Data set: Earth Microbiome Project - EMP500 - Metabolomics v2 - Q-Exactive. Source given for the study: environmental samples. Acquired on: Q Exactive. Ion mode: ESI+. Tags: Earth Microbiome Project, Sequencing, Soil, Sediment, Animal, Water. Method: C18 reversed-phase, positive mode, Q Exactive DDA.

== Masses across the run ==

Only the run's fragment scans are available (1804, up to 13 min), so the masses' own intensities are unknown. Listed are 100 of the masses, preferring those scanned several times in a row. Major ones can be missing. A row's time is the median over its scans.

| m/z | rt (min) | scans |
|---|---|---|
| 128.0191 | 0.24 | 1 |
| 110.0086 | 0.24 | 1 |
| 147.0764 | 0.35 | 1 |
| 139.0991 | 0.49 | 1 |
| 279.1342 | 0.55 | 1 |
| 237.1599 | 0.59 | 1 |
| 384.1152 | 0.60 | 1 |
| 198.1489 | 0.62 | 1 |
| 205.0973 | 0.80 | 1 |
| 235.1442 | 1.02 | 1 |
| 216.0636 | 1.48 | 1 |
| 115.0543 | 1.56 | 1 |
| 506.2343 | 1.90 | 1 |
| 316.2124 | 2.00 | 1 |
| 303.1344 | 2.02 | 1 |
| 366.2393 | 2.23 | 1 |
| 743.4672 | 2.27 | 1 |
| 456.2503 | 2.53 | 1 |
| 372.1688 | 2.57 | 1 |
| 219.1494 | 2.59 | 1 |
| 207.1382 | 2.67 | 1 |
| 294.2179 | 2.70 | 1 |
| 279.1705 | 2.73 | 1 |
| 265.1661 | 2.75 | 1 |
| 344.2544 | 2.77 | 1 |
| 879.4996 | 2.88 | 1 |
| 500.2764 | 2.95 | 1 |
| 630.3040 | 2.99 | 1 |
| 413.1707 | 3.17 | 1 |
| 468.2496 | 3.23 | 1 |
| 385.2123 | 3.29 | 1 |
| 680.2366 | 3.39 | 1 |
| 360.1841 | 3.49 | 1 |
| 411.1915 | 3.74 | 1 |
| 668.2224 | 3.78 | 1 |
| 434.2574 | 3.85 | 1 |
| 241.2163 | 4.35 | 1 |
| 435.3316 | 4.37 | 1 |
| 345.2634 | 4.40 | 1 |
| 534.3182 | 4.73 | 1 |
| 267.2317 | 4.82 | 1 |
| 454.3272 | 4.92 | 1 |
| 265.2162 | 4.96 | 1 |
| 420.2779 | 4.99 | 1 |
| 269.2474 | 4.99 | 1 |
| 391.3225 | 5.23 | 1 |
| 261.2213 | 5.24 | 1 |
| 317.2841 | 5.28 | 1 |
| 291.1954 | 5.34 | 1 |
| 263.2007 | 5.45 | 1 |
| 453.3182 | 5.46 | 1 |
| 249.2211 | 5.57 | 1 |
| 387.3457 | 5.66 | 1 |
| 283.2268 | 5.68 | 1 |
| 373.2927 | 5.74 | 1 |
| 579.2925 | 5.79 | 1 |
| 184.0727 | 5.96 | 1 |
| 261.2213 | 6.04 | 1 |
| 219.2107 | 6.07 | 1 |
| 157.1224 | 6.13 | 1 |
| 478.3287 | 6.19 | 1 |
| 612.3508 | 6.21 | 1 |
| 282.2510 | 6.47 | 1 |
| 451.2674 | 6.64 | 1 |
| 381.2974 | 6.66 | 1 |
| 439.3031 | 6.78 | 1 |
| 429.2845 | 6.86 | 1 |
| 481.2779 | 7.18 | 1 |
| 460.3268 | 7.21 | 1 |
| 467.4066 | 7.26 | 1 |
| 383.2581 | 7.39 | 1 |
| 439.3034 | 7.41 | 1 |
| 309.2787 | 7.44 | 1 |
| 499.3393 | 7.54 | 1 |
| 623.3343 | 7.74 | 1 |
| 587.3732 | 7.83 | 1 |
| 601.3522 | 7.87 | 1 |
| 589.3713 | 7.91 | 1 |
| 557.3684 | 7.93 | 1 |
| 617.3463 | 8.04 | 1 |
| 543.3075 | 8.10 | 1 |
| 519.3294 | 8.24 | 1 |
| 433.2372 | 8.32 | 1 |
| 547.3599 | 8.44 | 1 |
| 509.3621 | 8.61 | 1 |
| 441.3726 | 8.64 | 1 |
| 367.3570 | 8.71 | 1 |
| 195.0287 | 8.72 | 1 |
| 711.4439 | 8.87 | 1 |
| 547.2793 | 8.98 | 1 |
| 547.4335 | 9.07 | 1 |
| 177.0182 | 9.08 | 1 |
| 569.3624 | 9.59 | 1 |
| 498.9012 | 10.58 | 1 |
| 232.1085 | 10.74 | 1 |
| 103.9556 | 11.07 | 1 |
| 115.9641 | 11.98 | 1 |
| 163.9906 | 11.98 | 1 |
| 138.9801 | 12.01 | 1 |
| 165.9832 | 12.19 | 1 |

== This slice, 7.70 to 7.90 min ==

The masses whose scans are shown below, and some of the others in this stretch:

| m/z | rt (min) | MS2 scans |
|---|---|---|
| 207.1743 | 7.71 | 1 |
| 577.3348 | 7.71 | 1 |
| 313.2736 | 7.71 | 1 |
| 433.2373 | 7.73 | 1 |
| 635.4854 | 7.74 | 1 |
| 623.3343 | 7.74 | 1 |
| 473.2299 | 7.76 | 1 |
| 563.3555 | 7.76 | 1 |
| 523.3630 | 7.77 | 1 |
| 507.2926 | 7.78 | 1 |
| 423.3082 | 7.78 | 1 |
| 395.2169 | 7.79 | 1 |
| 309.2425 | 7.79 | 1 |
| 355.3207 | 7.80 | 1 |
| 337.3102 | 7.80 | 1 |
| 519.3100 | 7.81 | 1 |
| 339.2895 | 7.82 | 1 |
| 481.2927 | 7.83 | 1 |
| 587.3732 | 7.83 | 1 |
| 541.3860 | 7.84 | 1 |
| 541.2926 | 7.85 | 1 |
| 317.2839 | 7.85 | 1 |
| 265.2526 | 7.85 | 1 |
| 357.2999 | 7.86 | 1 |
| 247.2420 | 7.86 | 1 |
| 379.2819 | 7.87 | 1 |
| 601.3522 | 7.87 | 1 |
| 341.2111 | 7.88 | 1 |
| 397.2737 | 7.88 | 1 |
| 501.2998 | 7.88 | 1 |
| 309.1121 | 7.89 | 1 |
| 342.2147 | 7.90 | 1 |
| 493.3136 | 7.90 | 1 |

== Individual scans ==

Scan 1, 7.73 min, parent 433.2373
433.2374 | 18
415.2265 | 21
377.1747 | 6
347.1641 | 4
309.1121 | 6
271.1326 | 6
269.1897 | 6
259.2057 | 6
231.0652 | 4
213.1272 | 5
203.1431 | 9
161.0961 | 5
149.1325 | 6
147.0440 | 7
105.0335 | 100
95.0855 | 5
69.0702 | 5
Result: The ion is C28H33O4+.

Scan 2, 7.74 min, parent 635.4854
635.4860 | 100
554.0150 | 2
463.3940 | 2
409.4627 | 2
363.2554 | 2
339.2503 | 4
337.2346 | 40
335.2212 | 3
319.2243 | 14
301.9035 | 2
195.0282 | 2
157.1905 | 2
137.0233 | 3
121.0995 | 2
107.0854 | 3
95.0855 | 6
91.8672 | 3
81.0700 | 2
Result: Tentative composition C36H68NaO7+.

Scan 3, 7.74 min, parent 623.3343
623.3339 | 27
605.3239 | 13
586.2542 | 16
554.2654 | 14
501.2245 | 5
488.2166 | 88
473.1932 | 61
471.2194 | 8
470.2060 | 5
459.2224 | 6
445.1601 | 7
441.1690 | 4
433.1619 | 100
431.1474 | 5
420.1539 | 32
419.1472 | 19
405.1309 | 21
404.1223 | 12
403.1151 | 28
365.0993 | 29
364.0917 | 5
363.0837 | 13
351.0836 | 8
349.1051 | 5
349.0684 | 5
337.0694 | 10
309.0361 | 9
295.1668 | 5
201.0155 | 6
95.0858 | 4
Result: Likely formula C38H48O6 ([M+Na]+, ion C38H48NaO6+).

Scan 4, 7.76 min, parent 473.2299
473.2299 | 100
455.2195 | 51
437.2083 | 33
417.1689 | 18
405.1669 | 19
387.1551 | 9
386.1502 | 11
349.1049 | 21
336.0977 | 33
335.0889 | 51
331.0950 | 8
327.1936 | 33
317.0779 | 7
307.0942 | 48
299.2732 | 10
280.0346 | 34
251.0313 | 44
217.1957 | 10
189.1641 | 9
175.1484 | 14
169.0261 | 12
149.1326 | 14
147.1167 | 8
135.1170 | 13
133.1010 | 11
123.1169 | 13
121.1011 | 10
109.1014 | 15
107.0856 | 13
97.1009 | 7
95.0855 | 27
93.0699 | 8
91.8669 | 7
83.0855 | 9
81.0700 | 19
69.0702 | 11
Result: Neutral losses: H2O to 455.2195, 2 H2O to 437.2083, C5H8 to 405.1669. By mass alone: 149.1326 C11H17+, 109.1014 C8H13+, 107.0856 C8H11+, 95.0855 C7H11+, 81.0700 C6H9+. Ranked ion formulas (unconfirmed): C23H38O8P+, score 0.70; C28H34NaO5+, score 0.27.

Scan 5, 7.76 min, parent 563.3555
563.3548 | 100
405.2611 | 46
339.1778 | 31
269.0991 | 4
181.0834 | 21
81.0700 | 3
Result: Likely formula C30H52O8 ([M+Na]+, ion C30H52NaO8+).

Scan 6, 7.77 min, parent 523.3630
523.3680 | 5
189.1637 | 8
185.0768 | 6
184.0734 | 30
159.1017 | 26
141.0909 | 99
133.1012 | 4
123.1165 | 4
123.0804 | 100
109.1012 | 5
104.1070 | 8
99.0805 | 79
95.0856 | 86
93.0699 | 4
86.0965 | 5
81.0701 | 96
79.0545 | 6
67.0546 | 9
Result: Assigned product ions: 141.0909 C8H13O2+, 123.0804 C8H11O+. Precursor ion composition C30H51O7+; no structure assigned.

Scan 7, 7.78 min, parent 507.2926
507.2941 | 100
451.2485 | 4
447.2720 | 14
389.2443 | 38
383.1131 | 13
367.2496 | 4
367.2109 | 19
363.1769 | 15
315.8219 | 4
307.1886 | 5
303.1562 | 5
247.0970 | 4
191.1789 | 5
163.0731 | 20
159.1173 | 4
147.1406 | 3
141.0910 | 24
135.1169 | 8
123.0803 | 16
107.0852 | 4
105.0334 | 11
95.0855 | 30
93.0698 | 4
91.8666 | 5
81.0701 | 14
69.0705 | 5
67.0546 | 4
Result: Peaks explained: 141.0910 C8H13O2+, 95.0855 C7H11+. Likely formula C26H44O8 ([M+Na]+, ion C26H44NaO8+).

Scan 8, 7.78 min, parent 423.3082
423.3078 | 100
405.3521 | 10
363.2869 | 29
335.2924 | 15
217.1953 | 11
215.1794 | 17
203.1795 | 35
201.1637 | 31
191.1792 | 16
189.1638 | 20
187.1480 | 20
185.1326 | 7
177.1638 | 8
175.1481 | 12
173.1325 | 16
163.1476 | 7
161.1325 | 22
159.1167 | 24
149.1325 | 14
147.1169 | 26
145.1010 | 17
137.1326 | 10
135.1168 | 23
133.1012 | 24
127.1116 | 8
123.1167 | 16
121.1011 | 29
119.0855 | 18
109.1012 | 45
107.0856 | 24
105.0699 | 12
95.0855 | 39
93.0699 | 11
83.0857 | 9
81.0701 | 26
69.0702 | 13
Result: The ion is C23H44NaO5+. This ion alone may not settle the call.

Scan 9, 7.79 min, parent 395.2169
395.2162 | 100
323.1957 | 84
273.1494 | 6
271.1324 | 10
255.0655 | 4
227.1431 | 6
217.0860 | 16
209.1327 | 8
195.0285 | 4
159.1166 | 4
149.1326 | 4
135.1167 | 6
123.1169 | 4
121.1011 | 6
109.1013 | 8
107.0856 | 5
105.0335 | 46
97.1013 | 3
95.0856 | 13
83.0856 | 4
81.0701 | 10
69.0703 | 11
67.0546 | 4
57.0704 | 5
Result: By mass alone: 109.1013 C8H13+, 107.0856 C8H11+, 95.0856 C7H11+, 81.0701 C6H9+, 69.0703 C5H9+. Ranked ion formulas (unconfirmed): C20H31N2O6+, score 0.27.

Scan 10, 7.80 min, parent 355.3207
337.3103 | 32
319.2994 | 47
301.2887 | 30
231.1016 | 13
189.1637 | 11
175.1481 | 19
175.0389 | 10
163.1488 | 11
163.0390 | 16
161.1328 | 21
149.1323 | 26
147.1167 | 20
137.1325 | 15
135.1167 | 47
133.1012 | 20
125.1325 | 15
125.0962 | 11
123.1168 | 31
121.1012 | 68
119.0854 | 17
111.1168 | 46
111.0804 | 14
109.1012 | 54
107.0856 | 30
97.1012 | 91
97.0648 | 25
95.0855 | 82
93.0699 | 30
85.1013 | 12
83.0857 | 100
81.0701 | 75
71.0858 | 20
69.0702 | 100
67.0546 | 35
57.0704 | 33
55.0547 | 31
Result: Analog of FA 22:1; mass difference +15.9949, +O. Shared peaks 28, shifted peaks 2. Ion C22H43O3+, neutral C22H42O3. Reads as an extra oxygen (hydroxylated or oxidized form). The scaffold is a hypothesis.

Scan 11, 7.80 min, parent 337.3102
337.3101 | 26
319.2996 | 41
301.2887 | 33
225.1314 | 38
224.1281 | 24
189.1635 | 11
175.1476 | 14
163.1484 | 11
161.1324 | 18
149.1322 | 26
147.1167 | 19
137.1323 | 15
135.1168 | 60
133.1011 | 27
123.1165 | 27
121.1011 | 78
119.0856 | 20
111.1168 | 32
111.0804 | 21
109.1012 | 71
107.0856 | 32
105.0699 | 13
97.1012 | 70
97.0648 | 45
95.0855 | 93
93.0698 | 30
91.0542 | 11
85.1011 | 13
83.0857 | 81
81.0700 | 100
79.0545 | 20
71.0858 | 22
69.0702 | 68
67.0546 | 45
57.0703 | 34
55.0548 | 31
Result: Peaks explained: 109.1012 C8H13+, 95.0855 C7H11+, 83.0857 C6H11+, 81.0700 C6H9+. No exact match. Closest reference: FA 18:2 ([M+H]+ 281.2475), shifted by +56.0626 (+C4H8). 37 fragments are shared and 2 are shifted. Likely C22H40O2, observed as [M+H]+. Likely change: C4H8 more (longer chain). Treat the relationship as a lead only.

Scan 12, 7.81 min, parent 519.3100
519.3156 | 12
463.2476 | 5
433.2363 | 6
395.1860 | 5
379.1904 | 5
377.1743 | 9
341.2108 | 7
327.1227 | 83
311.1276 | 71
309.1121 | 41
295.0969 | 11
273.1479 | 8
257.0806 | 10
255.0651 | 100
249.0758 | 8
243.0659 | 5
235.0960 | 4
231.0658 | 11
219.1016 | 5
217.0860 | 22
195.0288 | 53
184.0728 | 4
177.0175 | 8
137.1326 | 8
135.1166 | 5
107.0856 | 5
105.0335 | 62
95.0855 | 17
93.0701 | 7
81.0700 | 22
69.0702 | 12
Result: Assigned product ions: 327.1227 C19H19O5+, 311.1276 C19H19O4+, 309.1121 C19H17O4+, 255.0651 C15H11O4+, 195.0288 C9H7O5+, 105.0335 C7H5O+. Likely formula C33H42O5 ([M+H]+, ion C33H43O5+).

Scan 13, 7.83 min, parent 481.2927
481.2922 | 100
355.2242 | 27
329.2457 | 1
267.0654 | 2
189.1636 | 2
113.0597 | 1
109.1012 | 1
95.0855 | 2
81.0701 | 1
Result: Peaks explained: 355.2242 C21H32NaO3+, 189.1636 C14H21+. Likely formula C28H42O5 ([M+Na]+, ion C28H42NaO5+).

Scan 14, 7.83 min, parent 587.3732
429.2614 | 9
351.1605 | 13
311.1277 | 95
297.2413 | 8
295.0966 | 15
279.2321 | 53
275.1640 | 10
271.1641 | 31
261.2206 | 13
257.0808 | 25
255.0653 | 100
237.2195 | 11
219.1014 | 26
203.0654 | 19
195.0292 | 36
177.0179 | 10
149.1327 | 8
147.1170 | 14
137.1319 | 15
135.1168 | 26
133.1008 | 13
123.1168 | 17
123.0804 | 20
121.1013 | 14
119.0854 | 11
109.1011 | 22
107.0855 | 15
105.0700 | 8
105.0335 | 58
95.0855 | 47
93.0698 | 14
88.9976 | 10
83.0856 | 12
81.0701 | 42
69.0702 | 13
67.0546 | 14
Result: Ranked ion formulas (unconfirmed): C38H51O5+, score 0.81. Under C38H51O5+: peaks explained: 311.1277 C19H19O4+, 279.2321 C18H31O2+, 255.0653 C15H11O4+, 105.0335 C7H5O+, 95.0855 C7H11+, 81.0701 C6H9+.

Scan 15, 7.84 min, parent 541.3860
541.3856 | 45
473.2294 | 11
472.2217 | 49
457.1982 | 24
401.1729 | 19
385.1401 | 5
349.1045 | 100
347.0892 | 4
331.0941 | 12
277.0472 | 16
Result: The ion is C32H54NaO5+. A better scan would help confirm this. Some main peaks are unassigned, so the spectrum may be mixed.

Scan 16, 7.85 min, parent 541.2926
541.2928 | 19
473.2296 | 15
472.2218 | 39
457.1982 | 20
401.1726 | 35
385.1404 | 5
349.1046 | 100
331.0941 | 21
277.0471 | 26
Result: Comes out with scan 12, and together they fit one molecule, C33H42O5, as [M+H]+ there and [M+Na]+ here. So this ion is probably C33H42NaO5+.

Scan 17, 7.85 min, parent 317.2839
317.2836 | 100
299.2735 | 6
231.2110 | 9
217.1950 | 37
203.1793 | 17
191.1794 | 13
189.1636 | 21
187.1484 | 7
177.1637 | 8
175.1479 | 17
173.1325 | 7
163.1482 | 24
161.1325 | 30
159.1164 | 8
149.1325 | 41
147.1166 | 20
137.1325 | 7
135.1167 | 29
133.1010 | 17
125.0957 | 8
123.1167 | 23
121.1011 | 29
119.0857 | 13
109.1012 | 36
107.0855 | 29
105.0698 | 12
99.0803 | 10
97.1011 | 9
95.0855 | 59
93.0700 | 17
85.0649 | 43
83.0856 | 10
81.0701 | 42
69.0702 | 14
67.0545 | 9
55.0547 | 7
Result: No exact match. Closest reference: 24(S)-hydroxycholesterol, CC(C)C(O)CCC(C)C1CCC2C3CC=C4CC(O)CCC4(C)C3CCC12C ([M+H-H2O]+ 385.3465), shifted by -68.0626 (-C5H8). (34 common, 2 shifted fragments) Ion formula C22H37O+. The scaffold is a hypothesis.

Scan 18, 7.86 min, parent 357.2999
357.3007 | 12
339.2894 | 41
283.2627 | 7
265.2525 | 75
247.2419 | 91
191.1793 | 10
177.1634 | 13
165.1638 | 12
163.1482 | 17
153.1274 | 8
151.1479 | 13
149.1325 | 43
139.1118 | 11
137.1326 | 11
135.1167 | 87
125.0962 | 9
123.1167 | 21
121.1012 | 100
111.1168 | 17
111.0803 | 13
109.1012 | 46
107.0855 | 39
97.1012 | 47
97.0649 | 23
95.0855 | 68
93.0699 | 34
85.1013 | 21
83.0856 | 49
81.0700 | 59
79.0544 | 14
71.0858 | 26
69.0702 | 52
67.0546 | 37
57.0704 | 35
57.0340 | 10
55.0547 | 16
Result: [M+H]+ of MG 18:1, C21H40O4; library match, given at the level the spectrum supports. Double-bond position and branching are not determined. Belongs to monoacylglycerol.

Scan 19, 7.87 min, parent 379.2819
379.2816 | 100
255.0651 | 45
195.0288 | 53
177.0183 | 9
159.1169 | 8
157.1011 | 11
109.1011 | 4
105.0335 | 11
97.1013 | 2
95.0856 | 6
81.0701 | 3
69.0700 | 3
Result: Elutes with scan 18, and together they fit one molecule, C21H40O4, as [M+H]+ there and [M+Na]+ here. That would make the ion C21H40NaO4+.

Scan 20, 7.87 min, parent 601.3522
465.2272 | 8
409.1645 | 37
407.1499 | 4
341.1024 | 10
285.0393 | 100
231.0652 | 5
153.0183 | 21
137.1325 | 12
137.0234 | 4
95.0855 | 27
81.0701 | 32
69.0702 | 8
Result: Likely formula C38H48O6 ([M+H]+, ion C38H49O6+).

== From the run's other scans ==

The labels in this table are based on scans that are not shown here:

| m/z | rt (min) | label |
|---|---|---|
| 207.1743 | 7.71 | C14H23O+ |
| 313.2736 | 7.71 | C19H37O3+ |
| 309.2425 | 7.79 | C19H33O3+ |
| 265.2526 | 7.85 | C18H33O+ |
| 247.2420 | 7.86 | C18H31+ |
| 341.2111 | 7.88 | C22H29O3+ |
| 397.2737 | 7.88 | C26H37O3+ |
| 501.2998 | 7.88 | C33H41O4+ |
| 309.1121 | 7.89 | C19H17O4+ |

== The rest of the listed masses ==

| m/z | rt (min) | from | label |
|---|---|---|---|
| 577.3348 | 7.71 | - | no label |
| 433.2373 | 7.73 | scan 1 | C28H33O4+ |
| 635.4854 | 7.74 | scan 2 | tentatively C36H68NaO7+ |
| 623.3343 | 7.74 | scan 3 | probably C38H48O6 [M+Na]+ |
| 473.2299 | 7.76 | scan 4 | no label |
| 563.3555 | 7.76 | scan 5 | probably C30H52O8 [M+Na]+ |
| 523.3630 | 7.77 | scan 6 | C30H51O7+ |
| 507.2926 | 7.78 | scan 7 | probably C26H44O8 [M+Na]+ |
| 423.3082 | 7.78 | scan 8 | probably C23H44NaO5+ |
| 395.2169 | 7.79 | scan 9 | no label |
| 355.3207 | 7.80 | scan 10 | C22H43O3+ |
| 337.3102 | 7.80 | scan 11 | probably C22H40O2 [M+H]+ |
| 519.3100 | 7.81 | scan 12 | probably C33H42O5 [M+H]+ |
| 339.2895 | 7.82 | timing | probably [M+H-H2O]+ of the molecule that gives 357.2999 (putatively MG 18:1) |
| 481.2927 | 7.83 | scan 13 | probably C28H42O5 [M+Na]+ |
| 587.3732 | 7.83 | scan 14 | no label |
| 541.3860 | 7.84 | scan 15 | probably C32H54NaO5+ (the spectrum may be mixed) |
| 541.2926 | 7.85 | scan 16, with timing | probably [M+Na]+ of the molecule that gives 519.3100 (C33H42O5) |
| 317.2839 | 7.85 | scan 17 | C22H37O+ |
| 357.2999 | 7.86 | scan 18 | putatively MG 18:1, C21H40O4 [M+H]+ |
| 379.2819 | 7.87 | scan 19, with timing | probably [M+Na]+ of the molecule that gives 357.2999 (putatively MG 18:1) |
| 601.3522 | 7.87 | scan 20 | probably C38H48O6 [M+H]+ |
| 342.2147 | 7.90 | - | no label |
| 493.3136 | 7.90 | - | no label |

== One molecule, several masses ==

- At 7.81 min, 2 masses probably come from one molecule, C33H42O5: 519.3100 [M+H]+ and 541.2926 [M+Na]+.
- At 7.86 min, 3 masses probably come from one molecule, putatively MG 18:1 (C21H40O4): 357.2999 [M+H]+, 379.2819 [M+Na]+ and 339.2895 [M+H-H2O]+.